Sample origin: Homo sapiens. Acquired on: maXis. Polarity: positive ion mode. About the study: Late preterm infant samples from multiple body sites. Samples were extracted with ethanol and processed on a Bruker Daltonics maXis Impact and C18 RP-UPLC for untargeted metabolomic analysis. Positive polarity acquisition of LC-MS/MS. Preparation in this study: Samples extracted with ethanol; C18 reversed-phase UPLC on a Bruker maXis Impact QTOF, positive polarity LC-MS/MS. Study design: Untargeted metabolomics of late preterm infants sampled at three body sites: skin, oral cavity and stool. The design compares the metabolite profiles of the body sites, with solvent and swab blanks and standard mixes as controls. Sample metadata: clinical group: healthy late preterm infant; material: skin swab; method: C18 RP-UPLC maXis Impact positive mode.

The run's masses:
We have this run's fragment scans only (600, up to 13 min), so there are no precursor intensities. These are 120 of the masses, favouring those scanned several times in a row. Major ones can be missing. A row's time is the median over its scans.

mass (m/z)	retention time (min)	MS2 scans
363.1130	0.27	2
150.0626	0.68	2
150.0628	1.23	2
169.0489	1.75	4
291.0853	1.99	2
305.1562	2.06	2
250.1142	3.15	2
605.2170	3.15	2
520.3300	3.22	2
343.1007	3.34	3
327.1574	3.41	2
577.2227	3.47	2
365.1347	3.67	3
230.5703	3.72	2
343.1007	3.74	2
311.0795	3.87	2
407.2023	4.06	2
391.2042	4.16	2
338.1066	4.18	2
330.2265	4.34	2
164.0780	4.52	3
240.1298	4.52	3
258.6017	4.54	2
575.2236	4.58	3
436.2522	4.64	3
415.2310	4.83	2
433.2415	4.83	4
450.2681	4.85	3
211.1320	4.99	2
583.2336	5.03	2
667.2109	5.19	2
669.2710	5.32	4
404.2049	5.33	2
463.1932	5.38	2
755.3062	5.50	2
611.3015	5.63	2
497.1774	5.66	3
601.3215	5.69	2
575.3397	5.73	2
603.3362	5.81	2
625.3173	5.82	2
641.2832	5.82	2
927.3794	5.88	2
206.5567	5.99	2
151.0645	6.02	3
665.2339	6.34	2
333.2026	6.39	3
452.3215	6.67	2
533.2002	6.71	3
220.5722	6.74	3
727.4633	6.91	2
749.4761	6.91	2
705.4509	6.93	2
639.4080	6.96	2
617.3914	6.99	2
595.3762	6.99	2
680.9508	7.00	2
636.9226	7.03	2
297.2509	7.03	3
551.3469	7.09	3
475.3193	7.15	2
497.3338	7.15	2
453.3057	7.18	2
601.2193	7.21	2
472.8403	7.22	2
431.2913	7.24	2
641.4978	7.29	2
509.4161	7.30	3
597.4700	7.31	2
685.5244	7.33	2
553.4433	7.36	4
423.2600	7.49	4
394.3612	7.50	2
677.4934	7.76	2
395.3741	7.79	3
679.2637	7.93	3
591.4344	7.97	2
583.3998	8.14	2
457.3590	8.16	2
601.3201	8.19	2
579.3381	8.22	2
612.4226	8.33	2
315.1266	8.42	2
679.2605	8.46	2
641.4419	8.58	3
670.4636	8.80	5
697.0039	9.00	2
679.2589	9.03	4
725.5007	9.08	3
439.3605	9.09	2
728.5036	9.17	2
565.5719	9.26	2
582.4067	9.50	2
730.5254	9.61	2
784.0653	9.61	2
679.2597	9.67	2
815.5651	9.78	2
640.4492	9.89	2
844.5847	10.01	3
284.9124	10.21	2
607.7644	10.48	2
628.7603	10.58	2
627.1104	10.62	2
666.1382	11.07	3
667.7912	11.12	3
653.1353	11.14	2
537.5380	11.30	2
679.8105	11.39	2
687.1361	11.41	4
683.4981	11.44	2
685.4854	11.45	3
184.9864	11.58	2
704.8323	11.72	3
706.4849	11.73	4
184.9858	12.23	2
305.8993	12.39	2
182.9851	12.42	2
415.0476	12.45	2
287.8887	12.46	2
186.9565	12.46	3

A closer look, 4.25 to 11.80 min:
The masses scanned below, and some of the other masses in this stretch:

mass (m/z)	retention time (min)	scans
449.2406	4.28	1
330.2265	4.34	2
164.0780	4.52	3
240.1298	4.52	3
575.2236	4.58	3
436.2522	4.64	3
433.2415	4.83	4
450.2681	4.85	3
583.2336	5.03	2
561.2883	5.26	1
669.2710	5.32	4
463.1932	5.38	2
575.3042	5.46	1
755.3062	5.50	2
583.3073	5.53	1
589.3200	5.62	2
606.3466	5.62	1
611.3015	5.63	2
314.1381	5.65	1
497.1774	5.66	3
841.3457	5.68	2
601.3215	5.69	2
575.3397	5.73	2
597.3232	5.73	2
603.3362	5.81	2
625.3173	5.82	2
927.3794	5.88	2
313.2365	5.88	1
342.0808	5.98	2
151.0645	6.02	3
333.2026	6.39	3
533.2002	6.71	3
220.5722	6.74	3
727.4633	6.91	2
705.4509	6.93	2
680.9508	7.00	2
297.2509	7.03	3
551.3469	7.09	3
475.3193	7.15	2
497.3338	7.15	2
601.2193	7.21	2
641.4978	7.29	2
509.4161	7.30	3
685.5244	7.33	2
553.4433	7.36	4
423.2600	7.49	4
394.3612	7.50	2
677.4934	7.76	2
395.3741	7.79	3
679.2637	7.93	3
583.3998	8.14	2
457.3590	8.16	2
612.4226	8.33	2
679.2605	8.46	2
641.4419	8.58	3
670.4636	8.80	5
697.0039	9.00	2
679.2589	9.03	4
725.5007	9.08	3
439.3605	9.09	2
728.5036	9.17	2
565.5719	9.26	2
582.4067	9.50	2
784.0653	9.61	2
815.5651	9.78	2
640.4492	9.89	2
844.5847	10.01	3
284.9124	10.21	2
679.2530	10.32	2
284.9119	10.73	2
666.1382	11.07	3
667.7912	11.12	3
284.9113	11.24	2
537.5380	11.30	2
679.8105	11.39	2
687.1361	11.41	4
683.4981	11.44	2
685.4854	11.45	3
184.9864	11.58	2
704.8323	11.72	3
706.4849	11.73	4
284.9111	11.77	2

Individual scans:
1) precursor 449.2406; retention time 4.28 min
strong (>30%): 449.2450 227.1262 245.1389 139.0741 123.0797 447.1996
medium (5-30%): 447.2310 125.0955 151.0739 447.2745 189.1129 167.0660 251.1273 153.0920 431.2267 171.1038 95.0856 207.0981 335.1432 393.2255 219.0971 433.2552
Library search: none. Ranked ion formulas (unconfirmed): C22H33N4O6+ 0.12. Mass differences fit H2O to 431.2267.

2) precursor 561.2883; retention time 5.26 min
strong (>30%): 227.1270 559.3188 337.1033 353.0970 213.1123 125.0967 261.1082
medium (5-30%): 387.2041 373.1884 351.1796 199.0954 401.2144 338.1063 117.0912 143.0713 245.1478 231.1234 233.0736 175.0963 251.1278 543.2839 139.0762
Best ion formula, uncertain: C27H45O12+.
Annotated peaks: 117.0912 C6H13O2+; 125.0967 C8H13O+; 139.0762 C8H11O2+; 143.0713 C7H11O3+; 175.0963 C8H15O4+; 199.0954 C10H15O4+; 213.1123 C11H17O4+; 227.1270 C12H19O4+; 231.1234 C11H19O5+; 251.1278 C14H19O4+; 351.1796 C19H27O6+; 373.1884 C18H29O8+; 387.2041 C19H31O8+; 401.2144 C20H33O8+; 543.2839 C27H43O11+ (H2O lost)

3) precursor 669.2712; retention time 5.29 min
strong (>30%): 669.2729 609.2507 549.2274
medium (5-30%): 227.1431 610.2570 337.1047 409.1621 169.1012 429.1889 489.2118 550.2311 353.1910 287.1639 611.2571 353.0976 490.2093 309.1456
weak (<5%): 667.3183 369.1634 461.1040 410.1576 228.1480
Best ion formula, uncertain: C30H46NaO15+. A better scan would help confirm this.
Annotated peaks: 169.1012 C13H13+; 429.1889 C22H30NaO7+; 489.2118 C24H34NaO9+; 549.2274 C26H38NaO11+; 609.2507 C28H42NaO13+ (C2H4O2 lost); 669.2729 C30H46NaO15+ (precursor)

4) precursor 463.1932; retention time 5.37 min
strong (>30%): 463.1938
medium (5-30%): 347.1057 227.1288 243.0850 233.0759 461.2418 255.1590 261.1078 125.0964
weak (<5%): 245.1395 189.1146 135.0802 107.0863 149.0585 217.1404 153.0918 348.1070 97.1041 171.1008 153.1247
Best ion formula, uncertain: C22H32NaO9+. A better scan would help confirm this.
Annotated peaks: 107.0863 C8H11+; 125.0964 C8H13O+; 135.0802 C9H11O+; 153.0918 C9H13O2+; 153.1247 C8H18NaO+; 189.1146 C9H17O4+; 227.1288 C12H19O4+; 245.1395 C12H21O5+; 261.1078 C13H18NaO4+; 463.1938 C22H32NaO9+ (precursor)

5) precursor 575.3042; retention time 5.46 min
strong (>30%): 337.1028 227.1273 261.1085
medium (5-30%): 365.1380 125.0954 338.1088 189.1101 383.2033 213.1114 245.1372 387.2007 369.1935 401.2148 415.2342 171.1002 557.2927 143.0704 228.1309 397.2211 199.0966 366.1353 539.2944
Best ion formula, uncertain: C28H47O12+. A better scan would help confirm this. Some main peaks are unassigned, so the spectrum may be mixed.

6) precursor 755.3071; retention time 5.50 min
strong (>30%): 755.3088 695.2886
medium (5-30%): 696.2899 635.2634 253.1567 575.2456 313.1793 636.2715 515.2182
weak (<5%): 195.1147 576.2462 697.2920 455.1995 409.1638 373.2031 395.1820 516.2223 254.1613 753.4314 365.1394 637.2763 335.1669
Best ion formula, uncertain: C34H52NaO17+.
Annotated peaks: 455.1995 C24H32NaO7+; 515.2182 C24H35O12+; 575.2456 C28H40NaO11+; 695.2886 C32H48NaO15+ (C2H4O2 lost); 755.3088 C34H52NaO17+ (precursor)

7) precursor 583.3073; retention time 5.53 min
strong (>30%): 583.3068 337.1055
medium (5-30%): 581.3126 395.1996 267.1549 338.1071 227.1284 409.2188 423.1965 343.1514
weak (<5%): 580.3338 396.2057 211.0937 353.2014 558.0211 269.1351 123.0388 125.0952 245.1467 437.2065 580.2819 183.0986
Best ion formula, uncertain: C28H48NaO11+. A better scan would help confirm this.

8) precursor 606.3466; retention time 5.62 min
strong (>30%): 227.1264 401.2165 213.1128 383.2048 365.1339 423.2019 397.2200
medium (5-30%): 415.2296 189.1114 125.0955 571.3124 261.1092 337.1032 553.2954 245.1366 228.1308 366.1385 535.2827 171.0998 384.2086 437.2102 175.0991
The ion is C29H52NO12+. Class: Glycerolipids. A better scan would help confirm this.
Annotated peaks: 125.0955 C8H13O+; 189.1114 C9H17O4+; 213.1128 C11H17O4+; 227.1264 C12H19O4+; 245.1366 C12H21O5+; 383.2048 C20H31O7+; 397.2200 C21H33O7+; 401.2165 C20H33O8+; 415.2296 C21H35O8+; 553.2954 C29H45O10+ (2 H2O + NH3 lost); 571.3124 C29H47O11+ (H2O + NH3 lost)

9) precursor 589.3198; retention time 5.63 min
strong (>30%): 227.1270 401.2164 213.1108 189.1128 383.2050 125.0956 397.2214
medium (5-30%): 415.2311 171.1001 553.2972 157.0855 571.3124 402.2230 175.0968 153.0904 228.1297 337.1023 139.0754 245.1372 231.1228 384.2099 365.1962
Best ion formula, uncertain: C29H49O12+.
Annotated peaks: 125.0956 C8H13O+; 139.0754 C8H11O2+; 153.0904 C9H13O2+; 157.0855 C8H13O3+; 171.1001 C9H15O3+; 175.0968 C8H15O4+; 189.1128 C9H17O4+; 213.1108 C11H17O4+; 227.1270 C12H19O4+; 231.1228 C11H19O5+; 245.1372 C12H21O5+; 365.1962 C20H29O6+; 383.2050 C20H31O7+; 397.2214 C21H33O7+; 401.2164 C20H33O8+; 415.2311 C21H35O8+; 553.2972 C29H45O10+ (2 H2O lost); 571.3124 C29H47O11+ (H2O lost)

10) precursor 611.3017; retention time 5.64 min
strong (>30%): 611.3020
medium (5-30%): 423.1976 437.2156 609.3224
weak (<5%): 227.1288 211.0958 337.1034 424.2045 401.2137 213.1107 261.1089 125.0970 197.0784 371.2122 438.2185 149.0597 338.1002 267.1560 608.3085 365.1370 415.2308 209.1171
Best ion formula, uncertain: C29H48NaO12+.
Annotated peaks: 125.0970 C8H13O+; 149.0597 C9H9O2+; 197.0784 C8H14NaO4+; 227.1288 C12H19O4+; 261.1089 C13H18NaO4+; 267.1560 C13H24NaO4+; 611.3020 C29H48NaO12+ (precursor)

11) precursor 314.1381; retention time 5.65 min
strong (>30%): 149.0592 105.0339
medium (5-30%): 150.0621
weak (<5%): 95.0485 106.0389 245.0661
The ion is C18H20NO4+. A better scan would help confirm this.
Annotated peaks: 105.0339 C7H5O+; 149.0592 C9H9O2+

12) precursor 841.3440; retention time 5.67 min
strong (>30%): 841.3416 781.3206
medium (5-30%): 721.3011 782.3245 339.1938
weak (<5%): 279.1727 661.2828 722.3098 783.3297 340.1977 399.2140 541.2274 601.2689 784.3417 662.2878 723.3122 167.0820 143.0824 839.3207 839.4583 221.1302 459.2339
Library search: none. No formula scored well. Mass differences fit C2H4O2 to 781.3206, C6H12O6 to 661.2828.

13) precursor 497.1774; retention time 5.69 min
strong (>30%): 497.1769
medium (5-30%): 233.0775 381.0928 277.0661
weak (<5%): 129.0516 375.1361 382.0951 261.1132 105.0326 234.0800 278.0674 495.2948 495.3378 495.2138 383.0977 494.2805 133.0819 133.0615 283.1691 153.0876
C25H30NaO9+; most likely C25H30O9 as [M+Na]+. No structure assigned. Class: Benzene and substituted derivatives.
Annotated peaks: 129.0516 C4H10NaO3+; 133.0615 C7H10NaO+; 153.0876 C7H14NaO2+; 233.0775 C11H14NaO4+; 277.0661 C12H14NaO6+; 381.0928 C19H18NaO7+; 497.1769 C25H30NaO9+ (precursor)

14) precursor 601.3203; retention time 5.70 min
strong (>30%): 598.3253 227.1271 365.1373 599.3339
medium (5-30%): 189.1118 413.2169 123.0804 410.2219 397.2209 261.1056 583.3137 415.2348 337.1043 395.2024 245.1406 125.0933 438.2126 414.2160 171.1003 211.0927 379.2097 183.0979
Best ion formula, uncertain: C30H49O12+. A better scan would help confirm this. Some main peaks are unassigned, so the spectrum may be mixed.

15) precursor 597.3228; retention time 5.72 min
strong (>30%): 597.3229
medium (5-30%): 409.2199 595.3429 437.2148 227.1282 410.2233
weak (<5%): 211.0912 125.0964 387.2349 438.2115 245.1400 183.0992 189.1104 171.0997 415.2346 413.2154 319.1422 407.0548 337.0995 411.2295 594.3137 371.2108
Best ion formula, uncertain: C29H50NaO11+.
Annotated peaks: 125.0964 C8H13O+; 171.0997 C7H16NaO3+; 183.0992 C8H16NaO3+; 189.1104 C9H17O4+; 245.1400 C12H21O5+; 319.1422 C14H23O8+; 371.2108 C19H31O7+; 437.2148 C21H34NaO8+; 597.3229 C29H50NaO11+ (precursor)

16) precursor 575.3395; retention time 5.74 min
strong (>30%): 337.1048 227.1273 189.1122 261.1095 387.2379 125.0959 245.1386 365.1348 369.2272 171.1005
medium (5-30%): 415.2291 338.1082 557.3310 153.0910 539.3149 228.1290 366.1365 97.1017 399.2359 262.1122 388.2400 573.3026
Best ion formula, uncertain: C29H51O11+.
Annotated peaks: 97.1017 C7H13+; 125.0959 C8H13O+; 153.0910 C9H13O2+; 171.1005 C9H15O3+; 189.1122 C9H17O4+; 227.1273 C12H19O4+; 245.1386 C12H21O5+; 261.1095 C15H17O4+; 369.2272 C20H33O6+; 387.2379 C20H35O7+; 399.2359 C21H35O7+; 415.2291 C21H35O8+; 557.3310 C29H49O10+ (H2O lost)

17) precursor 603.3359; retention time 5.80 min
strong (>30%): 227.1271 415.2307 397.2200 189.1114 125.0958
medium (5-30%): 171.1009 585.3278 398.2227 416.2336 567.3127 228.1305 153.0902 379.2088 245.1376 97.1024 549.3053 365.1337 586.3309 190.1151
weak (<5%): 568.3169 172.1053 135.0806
Best ion formula, uncertain: C30H51O12+.
Annotated peaks: 97.1024 C7H13+; 125.0958 C8H13O+; 153.0902 C9H13O2+; 171.1009 C9H15O3+; 189.1114 C9H17O4+; 227.1271 C12H19O4+; 245.1376 C12H21O5+; 379.2088 C21H31O6+; 397.2200 C21H33O7+; 415.2307 C21H35O8+; 549.3053 C30H45O9+ (3 H2O lost); 567.3127 C30H47O10+ (2 H2O lost); 585.3278 C30H49O11+ (H2O lost)

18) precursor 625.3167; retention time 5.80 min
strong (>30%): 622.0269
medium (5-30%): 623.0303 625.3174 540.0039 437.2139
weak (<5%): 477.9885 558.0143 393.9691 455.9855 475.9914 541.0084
Best ion formula, uncertain: C30H50NaO12+. A better scan would help confirm this. Some main peaks are unassigned, so the spectrum may be mixed.

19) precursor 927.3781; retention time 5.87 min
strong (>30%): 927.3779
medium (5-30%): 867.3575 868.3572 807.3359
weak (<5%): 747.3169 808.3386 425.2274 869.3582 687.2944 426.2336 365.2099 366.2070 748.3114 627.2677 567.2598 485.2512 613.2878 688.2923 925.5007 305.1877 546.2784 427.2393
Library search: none. No formula scored well. Mass differences fit C2H4O2 to 867.3575, C6H12O6 to 747.3169.

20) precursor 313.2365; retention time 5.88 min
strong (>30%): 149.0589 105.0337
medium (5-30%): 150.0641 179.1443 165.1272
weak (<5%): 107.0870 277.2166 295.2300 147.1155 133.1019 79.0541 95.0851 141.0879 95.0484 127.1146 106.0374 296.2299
The ion is C18H33O4+. A better scan would help confirm this.
Annotated peaks: 105.0337 C7H5O+; 107.0870 C8H11+; 149.0589 C9H9O2+; 165.1272 C11H17O+; 179.1443 C12H19O+; 277.2166 C18H29O2+ (2 H2O lost); 295.2300 C18H31O3+ (H2O lost)

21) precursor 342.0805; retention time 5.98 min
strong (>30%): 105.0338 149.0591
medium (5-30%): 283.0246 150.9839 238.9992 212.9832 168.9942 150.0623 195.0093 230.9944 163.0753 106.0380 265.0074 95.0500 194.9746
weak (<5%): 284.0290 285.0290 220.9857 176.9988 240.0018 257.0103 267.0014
Reads as calcium adduct ion (CaC17H19N2OCl+).

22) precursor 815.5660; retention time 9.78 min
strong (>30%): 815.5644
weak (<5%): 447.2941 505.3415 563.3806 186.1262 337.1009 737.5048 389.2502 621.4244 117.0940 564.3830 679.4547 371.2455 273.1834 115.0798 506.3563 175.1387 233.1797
Best ion formula, uncertain: C46H81NaO8P+. This ion alone may not settle the call.

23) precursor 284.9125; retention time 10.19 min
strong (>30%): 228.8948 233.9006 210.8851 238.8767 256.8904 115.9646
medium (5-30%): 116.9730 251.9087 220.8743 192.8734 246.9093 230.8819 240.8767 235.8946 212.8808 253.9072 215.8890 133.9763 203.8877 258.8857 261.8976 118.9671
Reads as inorganic or metal-containing ion.

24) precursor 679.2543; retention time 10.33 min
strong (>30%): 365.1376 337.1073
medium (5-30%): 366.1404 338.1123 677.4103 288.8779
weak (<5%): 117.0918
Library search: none. Ranked ion formulas (unconfirmed): C40H39O10+ 0.15.

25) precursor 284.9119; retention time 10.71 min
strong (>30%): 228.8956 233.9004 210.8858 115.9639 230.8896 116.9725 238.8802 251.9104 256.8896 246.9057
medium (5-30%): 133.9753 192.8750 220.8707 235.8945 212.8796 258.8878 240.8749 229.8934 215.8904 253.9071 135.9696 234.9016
Reads as inorganic or metal-containing ion.

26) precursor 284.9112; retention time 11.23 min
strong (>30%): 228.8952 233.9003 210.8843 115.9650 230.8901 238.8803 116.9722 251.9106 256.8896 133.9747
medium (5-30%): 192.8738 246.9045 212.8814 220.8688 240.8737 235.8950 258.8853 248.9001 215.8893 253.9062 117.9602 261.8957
Reads as inorganic or metal-containing ion.

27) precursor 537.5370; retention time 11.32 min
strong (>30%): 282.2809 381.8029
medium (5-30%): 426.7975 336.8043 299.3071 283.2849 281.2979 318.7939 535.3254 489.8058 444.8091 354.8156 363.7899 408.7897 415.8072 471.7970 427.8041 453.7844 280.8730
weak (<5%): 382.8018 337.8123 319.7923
[M+H]+ of C34H68N2O2; a weak lead is N-[2-(hexadecanoylamino)ethyl]hexadecanamide, CCCCCCCCCCCCCCCC(=O)NCCNC(=O)CCCCCCCCCCCCCCC or something close to it. Some main peaks are unassigned, so the spectrum may be mixed.

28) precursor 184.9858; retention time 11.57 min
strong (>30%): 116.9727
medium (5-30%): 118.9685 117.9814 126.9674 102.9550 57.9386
Reads as inorganic or metal-containing ion.

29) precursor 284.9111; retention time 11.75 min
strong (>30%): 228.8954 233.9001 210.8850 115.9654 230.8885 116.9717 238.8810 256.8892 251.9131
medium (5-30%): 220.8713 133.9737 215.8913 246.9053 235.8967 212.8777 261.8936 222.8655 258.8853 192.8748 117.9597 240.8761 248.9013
Reads as inorganic or metal-containing ion.

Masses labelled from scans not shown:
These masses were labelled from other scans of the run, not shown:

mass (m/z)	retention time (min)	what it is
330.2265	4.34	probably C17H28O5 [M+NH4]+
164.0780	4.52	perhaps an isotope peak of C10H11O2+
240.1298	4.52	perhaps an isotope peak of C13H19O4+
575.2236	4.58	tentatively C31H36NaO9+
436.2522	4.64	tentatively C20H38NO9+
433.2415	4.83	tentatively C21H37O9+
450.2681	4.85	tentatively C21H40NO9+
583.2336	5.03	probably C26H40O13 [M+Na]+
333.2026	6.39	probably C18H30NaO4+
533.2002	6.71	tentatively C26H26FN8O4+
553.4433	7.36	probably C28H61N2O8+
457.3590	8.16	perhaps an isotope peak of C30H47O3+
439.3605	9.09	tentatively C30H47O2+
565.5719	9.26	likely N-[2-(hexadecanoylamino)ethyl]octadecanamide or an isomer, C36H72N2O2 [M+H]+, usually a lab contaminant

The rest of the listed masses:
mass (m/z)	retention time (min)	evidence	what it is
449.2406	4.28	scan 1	no label
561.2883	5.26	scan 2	tentatively C27H45O12+
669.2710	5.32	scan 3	tentatively C30H46NaO15+
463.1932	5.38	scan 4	tentatively C22H32NaO9+
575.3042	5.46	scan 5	tentatively C28H47O12+ (the spectrum may be mixed)
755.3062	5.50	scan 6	tentatively C34H52NaO17+
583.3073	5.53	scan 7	tentatively C28H48NaO11+
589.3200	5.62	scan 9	tentatively C29H49O12+
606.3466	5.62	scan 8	probably C29H52NO12+
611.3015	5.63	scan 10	tentatively C29H48NaO12+
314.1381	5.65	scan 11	probably C18H20NO4+
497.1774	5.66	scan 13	probably C25H30O9 [M+Na]+
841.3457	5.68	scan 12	no label
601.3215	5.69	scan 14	tentatively C30H49O12+ (the spectrum may be mixed)
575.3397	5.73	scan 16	tentatively C29H51O11+
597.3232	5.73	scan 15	tentatively C29H50NaO11+
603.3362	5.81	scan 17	tentatively C30H51O12+
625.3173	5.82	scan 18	tentatively C30H50NaO12+ (the spectrum may be mixed)
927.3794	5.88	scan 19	no label
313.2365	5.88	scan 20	probably C18H33O4+
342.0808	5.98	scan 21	probably a calcium adduct ion
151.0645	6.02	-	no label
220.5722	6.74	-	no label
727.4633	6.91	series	likely an ethoxylated polymer, one of a series with steps of C2H4O
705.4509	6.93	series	likely an ethoxylated polymer, one of a series with steps of C2H4O
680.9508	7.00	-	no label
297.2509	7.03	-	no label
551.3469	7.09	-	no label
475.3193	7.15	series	likely an ethoxylated polymer, one of a series with steps of C2H4O
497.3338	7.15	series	likely an ethoxylated polymer, one of a series with steps of C2H4O
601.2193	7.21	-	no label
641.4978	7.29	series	likely an ethoxylated polymer, one of a series with steps of C2H4O
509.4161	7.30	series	likely an ethoxylated polymer, one of a series with steps of C2H4O
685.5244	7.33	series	likely an ethoxylated polymer, one of a series with steps of C2H4O
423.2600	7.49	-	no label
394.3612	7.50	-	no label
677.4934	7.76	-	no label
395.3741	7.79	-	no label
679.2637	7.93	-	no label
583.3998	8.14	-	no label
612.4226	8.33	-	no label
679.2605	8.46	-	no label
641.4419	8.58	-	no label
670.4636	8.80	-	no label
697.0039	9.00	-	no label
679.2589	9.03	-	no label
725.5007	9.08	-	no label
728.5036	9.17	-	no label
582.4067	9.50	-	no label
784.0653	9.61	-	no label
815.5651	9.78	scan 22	tentatively C46H81NaO8P+
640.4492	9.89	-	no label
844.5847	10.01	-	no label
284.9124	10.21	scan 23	probably an inorganic or metal-containing ion
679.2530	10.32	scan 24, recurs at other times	no label (perhaps background, or a peak's tail)
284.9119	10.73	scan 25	probably an inorganic or metal-containing ion
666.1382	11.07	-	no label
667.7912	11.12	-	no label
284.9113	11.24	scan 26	probably an inorganic or metal-containing ion
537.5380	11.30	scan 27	tentatively N-[2-(hexadecanoylamino)ethyl]hexadecanamide or an isomer, C34H68N2O2 [M+H]+ (the spectrum may be mixed), usually a lab contaminant
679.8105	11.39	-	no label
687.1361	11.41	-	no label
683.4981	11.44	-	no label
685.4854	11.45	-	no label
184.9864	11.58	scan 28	probably an inorganic or metal-containing ion
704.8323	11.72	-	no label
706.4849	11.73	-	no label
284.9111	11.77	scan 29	probably an inorganic or metal-containing ion